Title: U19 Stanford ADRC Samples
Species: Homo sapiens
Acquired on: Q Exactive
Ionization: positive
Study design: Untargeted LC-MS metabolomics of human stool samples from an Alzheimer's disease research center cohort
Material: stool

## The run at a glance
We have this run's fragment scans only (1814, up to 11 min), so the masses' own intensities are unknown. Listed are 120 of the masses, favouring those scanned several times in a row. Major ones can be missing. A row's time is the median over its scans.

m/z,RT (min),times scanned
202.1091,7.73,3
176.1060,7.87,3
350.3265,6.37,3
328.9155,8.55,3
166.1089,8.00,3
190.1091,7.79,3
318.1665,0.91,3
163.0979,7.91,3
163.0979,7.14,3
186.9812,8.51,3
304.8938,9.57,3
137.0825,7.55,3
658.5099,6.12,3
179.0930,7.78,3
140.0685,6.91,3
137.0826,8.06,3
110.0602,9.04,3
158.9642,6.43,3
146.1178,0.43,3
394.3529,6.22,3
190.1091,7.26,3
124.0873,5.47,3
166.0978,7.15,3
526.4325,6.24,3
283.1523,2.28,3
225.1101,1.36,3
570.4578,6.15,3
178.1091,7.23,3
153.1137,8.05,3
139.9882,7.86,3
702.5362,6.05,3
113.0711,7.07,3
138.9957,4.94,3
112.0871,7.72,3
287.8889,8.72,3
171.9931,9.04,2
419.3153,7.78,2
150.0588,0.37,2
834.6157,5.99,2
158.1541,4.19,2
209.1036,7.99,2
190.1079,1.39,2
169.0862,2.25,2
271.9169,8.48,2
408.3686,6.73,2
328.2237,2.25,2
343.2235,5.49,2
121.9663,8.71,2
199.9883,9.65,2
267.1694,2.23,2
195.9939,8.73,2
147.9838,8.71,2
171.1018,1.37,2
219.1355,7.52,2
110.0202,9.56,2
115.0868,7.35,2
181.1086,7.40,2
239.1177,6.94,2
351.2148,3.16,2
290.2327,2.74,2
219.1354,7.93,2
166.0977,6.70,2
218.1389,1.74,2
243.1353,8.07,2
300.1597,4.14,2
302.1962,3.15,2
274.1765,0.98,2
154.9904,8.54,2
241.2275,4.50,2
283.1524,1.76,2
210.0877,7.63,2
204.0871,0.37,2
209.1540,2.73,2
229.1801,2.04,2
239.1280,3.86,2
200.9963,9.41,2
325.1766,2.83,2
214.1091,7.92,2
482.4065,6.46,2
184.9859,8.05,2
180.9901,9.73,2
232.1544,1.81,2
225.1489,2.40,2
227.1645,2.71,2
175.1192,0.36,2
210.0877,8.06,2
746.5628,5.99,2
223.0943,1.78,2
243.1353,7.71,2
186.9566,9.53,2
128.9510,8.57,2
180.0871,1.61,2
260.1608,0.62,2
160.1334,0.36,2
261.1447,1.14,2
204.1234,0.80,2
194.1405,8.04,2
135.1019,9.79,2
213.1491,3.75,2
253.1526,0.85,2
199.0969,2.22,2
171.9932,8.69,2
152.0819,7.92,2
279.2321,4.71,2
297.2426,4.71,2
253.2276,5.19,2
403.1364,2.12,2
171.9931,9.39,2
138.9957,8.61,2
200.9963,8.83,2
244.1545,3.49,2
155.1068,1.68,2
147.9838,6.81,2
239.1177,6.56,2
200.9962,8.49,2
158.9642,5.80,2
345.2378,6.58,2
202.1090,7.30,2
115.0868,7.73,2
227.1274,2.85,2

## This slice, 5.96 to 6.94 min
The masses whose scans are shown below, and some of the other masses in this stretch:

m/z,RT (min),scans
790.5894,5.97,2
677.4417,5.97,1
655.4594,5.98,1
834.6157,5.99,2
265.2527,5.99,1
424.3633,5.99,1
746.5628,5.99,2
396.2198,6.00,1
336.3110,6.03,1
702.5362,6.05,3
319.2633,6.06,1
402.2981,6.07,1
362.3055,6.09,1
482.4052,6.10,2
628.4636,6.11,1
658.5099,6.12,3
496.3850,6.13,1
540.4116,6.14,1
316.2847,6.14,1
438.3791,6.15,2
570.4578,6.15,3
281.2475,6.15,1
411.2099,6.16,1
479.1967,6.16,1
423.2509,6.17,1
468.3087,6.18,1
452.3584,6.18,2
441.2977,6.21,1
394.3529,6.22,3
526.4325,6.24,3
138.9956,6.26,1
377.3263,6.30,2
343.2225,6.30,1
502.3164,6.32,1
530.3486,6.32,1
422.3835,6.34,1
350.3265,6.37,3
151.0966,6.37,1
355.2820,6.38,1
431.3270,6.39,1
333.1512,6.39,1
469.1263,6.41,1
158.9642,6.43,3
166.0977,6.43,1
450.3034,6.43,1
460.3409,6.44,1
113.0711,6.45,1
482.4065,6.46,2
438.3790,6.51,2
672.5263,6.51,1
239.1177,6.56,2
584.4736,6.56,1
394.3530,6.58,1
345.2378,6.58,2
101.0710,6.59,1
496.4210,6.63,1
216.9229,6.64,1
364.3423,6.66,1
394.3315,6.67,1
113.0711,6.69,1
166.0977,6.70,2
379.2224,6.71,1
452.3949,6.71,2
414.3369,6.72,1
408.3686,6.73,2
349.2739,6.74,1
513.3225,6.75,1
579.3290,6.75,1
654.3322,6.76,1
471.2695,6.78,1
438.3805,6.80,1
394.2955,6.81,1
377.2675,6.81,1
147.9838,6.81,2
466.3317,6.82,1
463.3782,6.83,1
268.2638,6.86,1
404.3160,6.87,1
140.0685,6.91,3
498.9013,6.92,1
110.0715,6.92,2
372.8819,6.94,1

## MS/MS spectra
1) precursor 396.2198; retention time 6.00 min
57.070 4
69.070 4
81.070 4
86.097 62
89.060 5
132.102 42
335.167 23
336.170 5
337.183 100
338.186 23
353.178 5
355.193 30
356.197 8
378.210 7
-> Candidate ion formulas, none certain: C21H34NO4S+ 0.82. Under C21H34NO4S+: fragment formulas: 378.210 C21H32NO3S+, 355.193 C19H31O4S+, 353.178 C19H29O4S+, 337.183 C19H29O3S+, 335.167 C19H27O3S+, 132.102 C6H14NO2+, 86.097 C5H12N+, 69.070 C5H9+. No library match.

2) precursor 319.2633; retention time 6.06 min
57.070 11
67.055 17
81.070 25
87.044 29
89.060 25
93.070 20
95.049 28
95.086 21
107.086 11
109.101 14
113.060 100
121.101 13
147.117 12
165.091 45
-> A weak lead: FA 20:4 methyl ester, C21H34O2, [M+H]+. Estimated probability 0.58.
Peaks:
- 57.070 C4H9+
- 67.055 C5H7+
- 81.070 C6H9+
- 87.044 C4H7O2+
- 93.070 C7H9+
- 95.049 C6H7O+
- 95.086 C7H11+
- 107.086 C8H11+
- 109.101 C8H13+
- 113.060 C6H9O2+
- 121.101 C9H13+
- 147.117 C11H15+
- 165.091 C10H13O2+

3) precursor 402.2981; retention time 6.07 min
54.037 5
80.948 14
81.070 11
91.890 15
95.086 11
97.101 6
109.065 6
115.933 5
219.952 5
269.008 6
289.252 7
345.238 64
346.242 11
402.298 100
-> Fragments with one fitting formula: 109.065 C7H9O+, 97.101 C7H13+, 95.086 C7H11+, 81.070 C6H9+. Formula: undetermined. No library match.

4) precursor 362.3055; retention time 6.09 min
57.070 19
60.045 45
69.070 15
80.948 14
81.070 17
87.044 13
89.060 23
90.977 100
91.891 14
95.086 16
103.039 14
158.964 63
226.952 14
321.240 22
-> Ion formula probably C23H40NO2+. Some main peaks are unassigned, so the spectrum may be mixed.

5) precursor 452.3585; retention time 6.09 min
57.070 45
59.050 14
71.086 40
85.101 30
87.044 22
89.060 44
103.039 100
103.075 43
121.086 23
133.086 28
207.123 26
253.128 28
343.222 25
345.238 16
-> Ion C23H50NO7+, likely [M+NH4]+ of C23H46O7; structure open. Estimated probability 0.97. Likely class: Carboxylic acids and derivatives.
Peaks:
- 57.070 C4H9+
- 59.050 C3H7O+
- 71.086 C5H11+
- 85.101 C6H13+
- 87.044 C4H7O2+
- 89.060 C4H9O2+
- 103.039 C4H7O3+
- 103.075 C5H11O2+
- 121.086 C5H13O3+
- 133.086 C6H13O3+
- 207.123 C9H19O5+
- 253.128 C10H21O7+

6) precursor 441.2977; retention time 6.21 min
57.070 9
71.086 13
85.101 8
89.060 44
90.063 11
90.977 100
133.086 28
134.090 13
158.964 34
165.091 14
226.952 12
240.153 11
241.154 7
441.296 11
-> Ion formula probably C26H42NaO4+. Some main peaks are unassigned, so the spectrum may be mixed.

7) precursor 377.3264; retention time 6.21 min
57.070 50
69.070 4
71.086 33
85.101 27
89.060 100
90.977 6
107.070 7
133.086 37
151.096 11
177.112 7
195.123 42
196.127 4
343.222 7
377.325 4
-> [M+H]+ of C21H44O5; a weak lead is 2-[2-[2-(2-tridecoxyethoxy)ethoxy]ethoxy]ethanol, CCCCCCCCCCCCCOCCOCCOCCOCCO or something close to it. Estimated probability 0.58. Likely class: Organooxygen compounds.
Peaks:
- 57.070 C4H9+
- 71.086 C5H11+
- 85.101 C6H13+
- 107.070 C4H11O3+
- 151.096 C6H15O4+
- 195.123 C8H19O5+
- 377.325 C21H45O5+ precursor

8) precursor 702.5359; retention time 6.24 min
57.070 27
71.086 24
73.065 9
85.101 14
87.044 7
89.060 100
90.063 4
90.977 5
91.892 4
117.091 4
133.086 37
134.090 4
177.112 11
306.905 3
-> Ion C35H76NO12+, likely [M+NH4]+ of C35H72O12; structure open. Estimated probability 0.94. Likely class: Organooxygen compounds.
Peaks:
- 57.070 C4H9+
- 71.086 C5H11+
- 73.065 C4H9O+
- 85.101 C6H13+
- 87.044 C4H7O2+
- 89.060 C4H9O2+
- 117.091 C6H13O2+
- 133.086 C6H13O3+
- 177.112 C8H17O4+

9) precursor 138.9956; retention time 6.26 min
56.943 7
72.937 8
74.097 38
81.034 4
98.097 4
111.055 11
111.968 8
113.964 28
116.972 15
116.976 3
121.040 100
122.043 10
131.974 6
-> Likely inorganic or metal-containing ion. Estimated probability 0.80.

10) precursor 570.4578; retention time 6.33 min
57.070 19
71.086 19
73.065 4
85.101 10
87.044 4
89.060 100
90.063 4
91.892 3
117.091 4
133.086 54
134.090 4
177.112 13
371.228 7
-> Ion C29H64NO9+, likely [M+NH4]+ of C29H60O9; structure open. Estimated probability 0.93. Likely class: Organooxygen compounds.
Possible structures for C29H60O9 [M+NH4]+ (probability):
- 0.26 CCCCCCCCCCCC(C)OCCOCCOCCOCCOCCOCCOCCOCCO
- 0.14 CCCCCCCCCCCCCOCCOCCOCCOCCOCCOCCOCCOCCO
- 0.04 CCCCCCCCCCC(CC)OCCOCCOCCOCCOCCOCCOCCOCCO (in silico)
- 0.03 CCCCCCC(CCCCCC)OCCOCCOCCOCCOCCOCCOCCOCCO (in silico)
- 0.53 something else
Peaks:
- 57.070 C4H9+
- 71.086 C5H11+
- 73.065 C4H9O+
- 85.101 C6H13+
- 87.044 C4H7O2+
- 89.060 C4H9O2+
- 133.086 C6H13O3+
- 177.112 C8H17O4+
- 371.228 C16H35O9+

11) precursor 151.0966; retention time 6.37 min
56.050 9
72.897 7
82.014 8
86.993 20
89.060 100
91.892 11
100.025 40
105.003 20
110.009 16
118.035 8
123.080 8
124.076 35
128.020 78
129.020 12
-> Composition C6H15O4+; not identified further. May be an in-source fragment. Some main peaks are unassigned, so the spectrum may be mixed.

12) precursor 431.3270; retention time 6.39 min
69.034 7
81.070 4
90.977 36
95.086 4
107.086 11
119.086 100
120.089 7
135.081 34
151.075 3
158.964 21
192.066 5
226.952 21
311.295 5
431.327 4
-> Fragments with one fitting formula: 135.081 C9H11O+, 119.086 C9H11+, 107.086 C8H11+, 69.034 C4H5O+. Formula: undetermined. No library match.

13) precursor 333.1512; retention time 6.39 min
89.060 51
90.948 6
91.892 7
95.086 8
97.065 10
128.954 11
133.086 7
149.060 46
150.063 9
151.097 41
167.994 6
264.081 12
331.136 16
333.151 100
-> Fragments with one fitting formula: 151.097 C6H15O4+, 133.086 C6H13O3+, 97.065 C6H9O+, 95.086 C7H11+, 89.060 C4H9O2+. Commonly read as 89.060 (polyethylene glycol unit), though other structures fit. Formula: undetermined. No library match.

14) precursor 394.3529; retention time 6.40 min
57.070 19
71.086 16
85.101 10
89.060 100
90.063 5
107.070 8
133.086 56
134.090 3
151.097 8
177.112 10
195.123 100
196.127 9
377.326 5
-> Comes out with scan 7, and together they fit one molecule, C21H44O5, as [M+H]+ there and [M+NH4]+ here. So this ion is probably C21H48NO5+.
Peaks:
- 57.070 C4H9+
- 71.086 C5H11+
- 85.101 C6H13+
- 107.070 C4H11O3+
- 151.097 C6H15O4+
- 195.123 C8H19O5+
- 377.326 C21H45O5+ loss of NH3

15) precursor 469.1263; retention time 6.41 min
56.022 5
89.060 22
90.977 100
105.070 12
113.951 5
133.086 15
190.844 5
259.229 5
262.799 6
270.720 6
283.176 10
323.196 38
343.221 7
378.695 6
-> Fragments with one fitting formula: 133.086 C6H13O3+, 105.070 C8H9+, 89.060 C4H9O2+. Commonly read as 133.086 (polyethylene glycol unit), 89.060 (polyethylene glycol unit), though other structures fit. Formula: undetermined. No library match.

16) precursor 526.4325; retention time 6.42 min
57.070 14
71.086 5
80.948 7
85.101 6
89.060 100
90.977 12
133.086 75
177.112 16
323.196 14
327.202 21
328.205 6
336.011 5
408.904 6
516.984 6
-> Ion C27H60NO8+, likely [M+NH4]+ of C27H56O8; structure open. Estimated probability 0.94. Likely class: Organooxygen compounds.
Possible structures for C27H56O8 [M+NH4]+ (probability):
- 0.19 CCCCCCCCCCCCCOCCOCCOCCOCCOCCOCCOCCO
- 0.10 CCCCCCCCCCCC(C)OCCOCCOCCOCCOCCOCCOCCO (in silico)
- 0.71 something else
Peaks:
- 57.070 C4H9+
- 71.086 C5H11+
- 85.101 C6H13+
- 327.202 C14H31O8+

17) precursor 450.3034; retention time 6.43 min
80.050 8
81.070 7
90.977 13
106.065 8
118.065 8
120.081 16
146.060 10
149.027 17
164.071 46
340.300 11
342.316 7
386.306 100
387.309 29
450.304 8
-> Candidate ion formulas, none certain: C26H44NO3S+ 0.62. Under C26H44NO3S+: assigned ions: 386.306 C25H40NO2+, 342.316 C24H40N+, 340.300 C24H38N+, 164.071 C9H10NO2+, 149.027 C5H9O3S+, 146.060 C9H8NO+, 120.081 C8H10N+, 118.065 C8H8N+, 106.065 C7H8N+, 81.070 C6H9+, 80.050 C5H6N+. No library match.

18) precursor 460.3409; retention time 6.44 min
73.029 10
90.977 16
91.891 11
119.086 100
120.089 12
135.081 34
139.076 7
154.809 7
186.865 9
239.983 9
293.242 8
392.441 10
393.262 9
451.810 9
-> Ion C28H46NO4+, likely [M+NH4]+ of C28H42O4; structure open. This scan alone may not settle the call. Estimated probability 0.86.
Peaks:
- 73.029 C3H5O2+
- 119.086 C9H11+
- 135.081 C9H11O+
- 139.076 C8H11O2+

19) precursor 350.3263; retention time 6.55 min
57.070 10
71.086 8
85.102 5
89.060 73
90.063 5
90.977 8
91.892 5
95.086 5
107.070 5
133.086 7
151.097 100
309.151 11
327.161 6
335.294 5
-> Ion C19H44NO4+, likely [M+NH4]+ of C19H40O4; structure open. Estimated probability 0.92. Likely class: Organooxygen compounds.
Possible structures for C19H40O4 [M+NH4]+ (probability):
- 0.50 2-[2-(2-tridecoxyethoxy)ethoxy]ethanol, CCCCCCCCCCCCCOCCOCCOCCO
- 0.09 2-[2-(2-tridecan-2-yloxyethoxy)ethoxy]ethanol, CCCCCCCCCCCC(C)OCCOCCOCCO
- 0.41 something else
Peaks:
- 57.070 C4H9+
- 71.086 C5H11+
- 85.102 C6H13+
- 95.086 C7H11+
- 107.070 C4H11O3+
- 151.097 C6H15O4+

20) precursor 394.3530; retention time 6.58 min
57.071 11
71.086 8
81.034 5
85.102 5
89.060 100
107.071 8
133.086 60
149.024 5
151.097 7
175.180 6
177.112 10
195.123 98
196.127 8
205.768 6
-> Ion C21H48NO5+, likely [M+NH4]+ of C21H44O5; structure open. Estimated probability 0.95. Likely class: Organooxygen compounds.
Peaks:
- 57.071 C4H9+
- 71.086 C5H11+
- 81.034 C5H5O+
- 85.102 C6H13+
- 107.071 C4H11O3+
- 151.097 C6H15O4+
- 195.123 C8H19O5+

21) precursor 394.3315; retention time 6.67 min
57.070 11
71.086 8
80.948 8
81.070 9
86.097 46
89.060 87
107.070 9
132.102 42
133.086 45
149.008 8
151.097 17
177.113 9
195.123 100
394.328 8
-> Ion C24H44NO3+, likely [M+H]+ of C24H43NO3; structure open. Estimated probability 0.97. Likely class: Carboxylic acids and derivatives.
Peaks:
- 57.070 C4H9+
- 71.086 C5H11+
- 81.070 C6H9+
- 86.097 C5H12N+
- 107.070 C4H11O3+
- 132.102 C6H14NO2+
- 394.328 C24H44NO3+ precursor

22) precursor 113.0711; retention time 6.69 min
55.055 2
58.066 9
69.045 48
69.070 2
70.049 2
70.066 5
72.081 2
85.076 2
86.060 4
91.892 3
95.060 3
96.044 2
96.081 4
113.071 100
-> Ion C5H9N2O+, likely [M+H]+ of C5H8N2O; structure open. Estimated probability 0.81.
Possible structures for C5H8N2O [M+H]+ (probability):
- 0.24 OCCn1ccnc1
- 0.76 something else
Peaks:
- 58.066 C3H8N+ loss of C2HNO
- 69.045 C3H5N2+ loss of C2H4O
- 70.066 C4H8N+ loss of HNCO
- 85.076 C4H9N2+ loss of CO
- 86.060 C4H8NO+ loss of HCN
- 95.060 C5H7N2+ loss of H2O
- 96.044 C5H6NO+ loss of NH3
- 113.071 C5H9N2O+ precursor

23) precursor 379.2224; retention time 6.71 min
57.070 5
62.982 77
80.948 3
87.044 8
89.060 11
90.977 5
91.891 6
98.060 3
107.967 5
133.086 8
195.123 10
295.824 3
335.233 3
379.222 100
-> Fragments with one fitting formula: 133.086 C6H13O3+, 89.060 C4H9O2+, 87.044 C4H7O2+, 57.070 C4H9+. Formula: undetermined. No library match.

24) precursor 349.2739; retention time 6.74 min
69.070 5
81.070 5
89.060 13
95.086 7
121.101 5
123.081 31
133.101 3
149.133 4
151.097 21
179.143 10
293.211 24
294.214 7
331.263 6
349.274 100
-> Ion C22H37O3+, likely [M+H]+ of C22H36O3; structure open. Estimated probability 0.84.
Possible structures for C22H36O3 [M+H]+ (probability):
- 0.29 12,15-Epoxy-13,14-dimethyleicosa-10,12,14-trienoic acid, CCCCCc1oc(C=CCCCCCCCCC(=O)O)c(C)c1C
- 0.71 something else
Peaks:
- 69.070 C5H9+
- 81.070 C6H9+
- 95.086 C7H11+
- 121.101 C9H13+
- 123.081 C8H11O+
- 133.101 C10H13+
- 149.133 C11H17+
- 179.143 C12H19O+
- 293.211 C18H29O3+ loss of C4H8
- 331.263 C22H35O2+ loss of H2O
- 349.274 C22H37O3+ precursor

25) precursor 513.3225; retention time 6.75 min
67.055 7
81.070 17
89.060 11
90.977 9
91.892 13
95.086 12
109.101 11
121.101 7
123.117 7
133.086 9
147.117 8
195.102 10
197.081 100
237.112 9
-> Ion C31H45O6+, likely [M+H]+ of C31H44O6; structure open. Estimated probability 0.73.
Peaks:
- 67.055 C5H7+
- 81.070 C6H9+
- 95.086 C7H11+
- 109.101 C8H13+
- 121.101 C9H13+
- 123.117 C9H15+
- 147.117 C11H15+
- 195.102 C11H15O3+
- 197.081 C10H13O4+
- 237.112 C13H17O4+

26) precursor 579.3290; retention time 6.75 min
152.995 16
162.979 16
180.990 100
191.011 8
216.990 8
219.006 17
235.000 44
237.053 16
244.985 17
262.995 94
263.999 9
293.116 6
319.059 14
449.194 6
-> Ion C28H52O10P+, likely [M+H]+ of C28H51O10P; structure open. Estimated probability 0.86.
Possible structures for C28H51O10P [M+H]+ (probability):
- 0.18 CCCCOC(=O)CC(C(=O)OCCCC)P(=O)(OCCCC)C(CC(=O)OCCCC)C(=O)OCCCC (in silico)
- 0.82 something else
Peaks:
- 152.995 C3H6O5P+
- 162.979 C4H4O5P+
- 180.990 C4H6O6P+
- 191.011 C6H8O5P+
- 216.990 C7H6O6P+
- 219.006 C7H8O6P+
- 235.000 C7H8O7P+
- 237.053 C8H14O6P+
- 244.985 C8H6O7P+
- 262.995 C8H8O8P+
- 293.116 C12H22O6P+
- 449.194 C20H34O9P+

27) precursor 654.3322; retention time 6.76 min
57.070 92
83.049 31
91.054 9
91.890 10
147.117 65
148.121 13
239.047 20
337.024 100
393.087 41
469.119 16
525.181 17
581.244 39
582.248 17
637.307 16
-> Ion C33H54NO8P2+, likely [M+NH4]+ of C33H50O8P2; structure open. Estimated probability 0.75.
Possible structures for C33H50O8P2 [M+NH4]+ (probability):
- 0.39 CC(C)(C)c1ccc(OP2(=O)OCC3(CO2)COP(=O)(Oc2ccc(C(C)(C)C)cc2C(C)(C)C)OC3)c(C(C)(C)C)c1
- 0.61 something else
Peaks:
- 57.070 C4H9+
- 83.049 C5H7O+
- 91.054 C7H7+
- 147.117 C11H15+
- 239.047 C11H12O4P+
- 337.024 C11H15O8P2+
- 393.087 C15H23O8P2+
- 469.119 C21H27O8P2+
- 525.181 C25H35O8P2+
- 581.244 C29H43O8P2+ loss of C4H11N
- 637.307 C33H51O8P2+ loss of NH3

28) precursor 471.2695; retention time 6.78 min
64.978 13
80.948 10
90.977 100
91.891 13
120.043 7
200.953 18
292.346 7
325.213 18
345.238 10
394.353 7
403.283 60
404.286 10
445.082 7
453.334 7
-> Losses from the precursor: C6H10O4 to 325.213. Formula: undetermined. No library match.

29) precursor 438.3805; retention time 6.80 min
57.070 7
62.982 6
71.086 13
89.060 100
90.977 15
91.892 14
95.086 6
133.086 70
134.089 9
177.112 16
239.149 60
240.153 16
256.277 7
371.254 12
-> Ion C23H52NO6+, likely [M+NH4]+ of C23H48O6; structure open. Estimated probability 0.87. Likely class: Organooxygen compounds.
Possible structures for C23H48O6 [M+NH4]+ (probability):
- 0.13 2-[2-[2-[2-(2-tridecoxyethoxy)ethoxy]ethoxy]ethoxy]ethanol, CCCCCCCCCCCCCOCCOCCOCCOCCOCCO
- 0.08 CCCCCCCCCCCC(C)OCCOCCOCCOCCOCCO (in silico)
- 0.03 CCCCCCCC(CCCCC)OCCOCCOCCOCCOCCO
- 0.76 something else
Peaks:
- 57.070 C4H9+
- 71.086 C5H11+
- 95.086 C7H11+
- 239.149 C10H23O6+

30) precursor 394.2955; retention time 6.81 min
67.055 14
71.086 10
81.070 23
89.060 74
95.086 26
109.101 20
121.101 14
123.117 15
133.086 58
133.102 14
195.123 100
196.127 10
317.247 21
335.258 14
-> Ion C23H40NO4+, likely [M+NH4]+ of C23H36O4; structure open. This scan alone may not settle the call. Estimated probability 0.92.
Peaks:
- 67.055 C5H7+
- 71.086 C5H11+
- 81.070 C6H9+
- 95.086 C7H11+
- 109.101 C8H13+
- 121.101 C9H13+
- 123.117 C9H15+
- 133.102 C10H13+
- 317.247 C21H33O2+ loss of C2H7NO2
- 335.258 C21H35O3+ loss of C2H5NO

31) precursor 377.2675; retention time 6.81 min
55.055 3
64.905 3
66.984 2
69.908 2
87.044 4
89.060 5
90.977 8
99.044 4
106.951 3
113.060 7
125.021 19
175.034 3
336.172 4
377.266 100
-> Ion C21H38NaO4+, likely [M+Na]+ of C21H38O4; structure open. This scan alone may not settle the call. Estimated probability 0.71.
Possible structures for C21H38O4 [M+Na]+ (probability):
- 0.34 Persenone B, CCCCCCCCCCCCCC=CC(=O)CC(O)COC(C)=O
- 0.66 something else
Peaks:
- 55.055 C4H7+
- 87.044 C4H7O2+
- 99.044 C5H7O2+
- 113.060 C6H9O2+
- 125.021 C4H6NaO3+
- 377.266 C21H38NaO4+ precursor

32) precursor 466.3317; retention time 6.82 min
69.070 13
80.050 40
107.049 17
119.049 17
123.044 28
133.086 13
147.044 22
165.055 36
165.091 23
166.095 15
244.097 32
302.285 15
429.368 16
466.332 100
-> Ion formula probably C30H44NO3+. Estimated probability 0.61.
Peaks:
- 69.070 C5H9+
- 80.050 C5H6N+
- 107.049 C7H7O+
- 119.049 C8H7O+
- 123.044 C7H7O2+
- 147.044 C9H7O2+
- 165.055 C9H9O3+
- 165.091 C10H13O2+
- 244.097 C14H14NO3+
- 302.285 C21H36N+
- 466.332 C30H44NO3+ precursor

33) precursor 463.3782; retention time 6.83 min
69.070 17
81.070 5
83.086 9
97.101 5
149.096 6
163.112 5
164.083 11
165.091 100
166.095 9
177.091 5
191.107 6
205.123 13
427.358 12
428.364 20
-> [M+H]+ of C29H50O4; a weak lead is Cc1c(C)c2c(c(C)c1O)CCC(C)(CCCC(C)CCCC(C)(O)CCCC(C)(C)O)O2 or something close to it. Estimated probability 0.51. Likely class: Prenol lipids.
Possible structures for C29H50O4 [M+H]+ (probability):
- 0.15 Cc1c(C)c2c(c(C)c1O)CCC(C)(CCCC(C)CCCC(C)(O)CCCC(C)(C)O)O2
- 0.05 Cc1c(C)c2c(c(C)c1O)CCC(C)(CCCC(C)CC(O)CC(C)CCCC(C)(C)O)O2
- 0.80 something else
Peaks:
- 69.070 C5H9+
- 81.070 C6H9+
- 83.086 C6H11+
- 97.101 C7H13+
- 149.096 C10H13O+
- 163.112 C11H15O+
- 164.083 C10H12O2+•
- 165.091 C10H13O2+
- 177.091 C11H13O2+
- 191.107 C12H15O2+
- 205.123 C13H17O2+
- 427.358 C29H47O2+ loss of 2 H2O
- 428.364 C29H48O2+•

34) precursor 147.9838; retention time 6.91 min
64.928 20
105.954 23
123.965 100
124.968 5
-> Likely inorganic or metal-containing ion. Estimated probability 0.80.

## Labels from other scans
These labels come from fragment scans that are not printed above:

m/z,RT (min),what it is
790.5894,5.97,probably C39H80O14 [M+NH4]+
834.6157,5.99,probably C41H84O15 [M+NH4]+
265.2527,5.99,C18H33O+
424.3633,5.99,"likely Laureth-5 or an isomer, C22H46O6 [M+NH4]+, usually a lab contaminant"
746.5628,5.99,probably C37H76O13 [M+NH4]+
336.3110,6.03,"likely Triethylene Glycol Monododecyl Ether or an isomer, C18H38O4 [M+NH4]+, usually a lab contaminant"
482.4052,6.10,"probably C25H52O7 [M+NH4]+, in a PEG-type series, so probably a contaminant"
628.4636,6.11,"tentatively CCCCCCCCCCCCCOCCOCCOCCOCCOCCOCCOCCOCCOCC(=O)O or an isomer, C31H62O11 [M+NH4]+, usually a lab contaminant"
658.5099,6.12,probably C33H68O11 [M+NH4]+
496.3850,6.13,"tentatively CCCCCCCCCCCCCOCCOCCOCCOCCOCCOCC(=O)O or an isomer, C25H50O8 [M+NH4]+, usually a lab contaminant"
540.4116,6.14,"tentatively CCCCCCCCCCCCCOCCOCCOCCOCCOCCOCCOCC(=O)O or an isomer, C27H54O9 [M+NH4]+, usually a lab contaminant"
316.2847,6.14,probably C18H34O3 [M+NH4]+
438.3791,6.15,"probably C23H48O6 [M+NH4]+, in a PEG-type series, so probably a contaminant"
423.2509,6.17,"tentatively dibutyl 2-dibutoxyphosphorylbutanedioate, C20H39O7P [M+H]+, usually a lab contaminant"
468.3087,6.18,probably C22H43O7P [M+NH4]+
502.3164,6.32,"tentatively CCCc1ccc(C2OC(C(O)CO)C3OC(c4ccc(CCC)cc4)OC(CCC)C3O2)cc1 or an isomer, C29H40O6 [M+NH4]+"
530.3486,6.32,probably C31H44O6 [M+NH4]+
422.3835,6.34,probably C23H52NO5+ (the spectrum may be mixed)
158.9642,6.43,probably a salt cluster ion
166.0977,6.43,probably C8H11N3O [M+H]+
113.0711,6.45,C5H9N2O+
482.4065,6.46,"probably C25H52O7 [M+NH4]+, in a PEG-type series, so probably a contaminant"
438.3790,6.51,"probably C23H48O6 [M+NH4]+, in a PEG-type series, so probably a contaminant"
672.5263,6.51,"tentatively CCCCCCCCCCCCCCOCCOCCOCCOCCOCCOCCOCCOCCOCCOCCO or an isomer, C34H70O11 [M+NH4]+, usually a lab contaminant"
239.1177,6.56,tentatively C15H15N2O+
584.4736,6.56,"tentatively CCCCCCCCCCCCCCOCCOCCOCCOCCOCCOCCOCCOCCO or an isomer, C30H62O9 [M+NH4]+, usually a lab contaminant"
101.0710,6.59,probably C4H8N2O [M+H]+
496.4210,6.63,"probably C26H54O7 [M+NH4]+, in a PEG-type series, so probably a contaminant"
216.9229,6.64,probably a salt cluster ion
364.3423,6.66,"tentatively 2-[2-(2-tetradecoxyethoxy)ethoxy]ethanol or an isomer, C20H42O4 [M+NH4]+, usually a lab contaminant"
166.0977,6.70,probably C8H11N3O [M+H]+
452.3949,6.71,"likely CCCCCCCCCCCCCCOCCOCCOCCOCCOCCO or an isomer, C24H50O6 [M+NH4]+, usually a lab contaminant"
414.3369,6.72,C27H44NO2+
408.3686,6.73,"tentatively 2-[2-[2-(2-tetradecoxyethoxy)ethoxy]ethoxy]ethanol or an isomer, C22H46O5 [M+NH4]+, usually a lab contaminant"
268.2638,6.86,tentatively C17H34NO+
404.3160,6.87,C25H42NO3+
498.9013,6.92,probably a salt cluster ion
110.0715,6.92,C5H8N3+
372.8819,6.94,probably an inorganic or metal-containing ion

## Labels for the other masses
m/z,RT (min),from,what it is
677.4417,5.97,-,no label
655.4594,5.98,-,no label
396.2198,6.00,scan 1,no label
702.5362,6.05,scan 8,probably C35H72O12 [M+NH4]+
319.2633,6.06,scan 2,"tentatively FA 20:4 methyl ester, C21H34O2 [M+H]+"
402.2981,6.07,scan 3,no label
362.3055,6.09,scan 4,tentatively C23H40NO2+ (the spectrum may be mixed)
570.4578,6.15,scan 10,"probably C29H60O9 [M+NH4]+, in a PEG-type series, so probably a contaminant"
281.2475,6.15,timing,probably [M+H-H2O]+ of the molecule that gives 316.2847 (C18H34O3)
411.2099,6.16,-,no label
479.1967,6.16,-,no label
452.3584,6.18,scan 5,"probably C23H46O7 [M+NH4]+, in a PEG-type series, so probably a contaminant"
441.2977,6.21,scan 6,tentatively C26H42NaO4+ (the spectrum may be mixed)
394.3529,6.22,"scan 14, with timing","probably [M+NH4]+ of the molecule that gives 377.3263 (C21H44O5), usually a lab contaminant"
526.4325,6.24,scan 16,"probably C27H56O8 [M+NH4]+, in a PEG-type series, so probably a contaminant"
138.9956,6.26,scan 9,probably an inorganic or metal-containing ion
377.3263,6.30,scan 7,"tentatively 2-[2-[2-(2-tridecoxyethoxy)ethoxy]ethoxy]ethanol or an isomer, C21H44O5 [M+H]+, usually a lab contaminant"
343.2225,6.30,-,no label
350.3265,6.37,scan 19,"probably C19H40O4 [M+NH4]+, in a PEG-type series, so probably a contaminant"
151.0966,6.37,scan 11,probably C6H15O4+ (the spectrum may be mixed)
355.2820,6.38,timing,"probably [M+Na]+ of the molecule that gives 350.3265 (C19H40O4), in a PEG-type series, so probably a contaminant"
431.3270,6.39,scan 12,no label
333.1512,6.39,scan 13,no label
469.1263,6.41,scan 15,no label
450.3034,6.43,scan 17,no label
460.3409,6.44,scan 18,probably C28H42O4 [M+NH4]+
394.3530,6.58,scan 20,"probably C21H44O5 [M+NH4]+, in a PEG-type series, so probably a contaminant"
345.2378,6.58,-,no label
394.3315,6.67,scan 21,probably C24H43NO3 [M+H]+
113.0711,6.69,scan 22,probably C5H8N2O [M+H]+
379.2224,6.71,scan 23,no label
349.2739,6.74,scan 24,probably C22H36O3 [M+H]+
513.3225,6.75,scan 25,probably C31H44O6 [M+H]+
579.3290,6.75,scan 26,probably C28H51O10P [M+H]+
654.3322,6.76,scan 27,probably C33H50O8P2 [M+NH4]+
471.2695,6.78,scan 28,no label
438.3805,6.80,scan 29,"probably C23H48O6 [M+NH4]+, in a PEG-type series, so probably a contaminant"
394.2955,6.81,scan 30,probably C23H36O4 [M+NH4]+
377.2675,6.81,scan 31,probably C21H38O4 [M+Na]+
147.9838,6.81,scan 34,probably an inorganic or metal-containing ion
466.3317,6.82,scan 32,tentatively C30H44NO3+
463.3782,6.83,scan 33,"tentatively Cc1c(C)c2c(c(C)c1O)CCC(C)(CCCC(C)CCCC(C)(O)CCCC(C)(C)O)O2 or an isomer, C29H50O4 [M+H]+"
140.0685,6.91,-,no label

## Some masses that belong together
- At 6.14 min, 2 masses probably come from one molecule, C18H34O3: 316.2847 [M+NH4]+ and 281.2475 [M+H-H2O]+.
- At 6.30 min, 2 masses probably come from one molecule, tentatively 2-[2-[2-(2-tridecoxyethoxy)ethoxy]ethoxy]ethanol or an isomer (C21H44O5), usually a lab contaminant: 377.3263 [M+H]+ and 394.3529 [M+NH4]+.
- At 6.37 min, 2 masses probably come from one molecule, C19H40O4, in a PEG-type series, so probably a contaminant: 350.3265 [M+NH4]+ and 355.2820 [M+Na]+.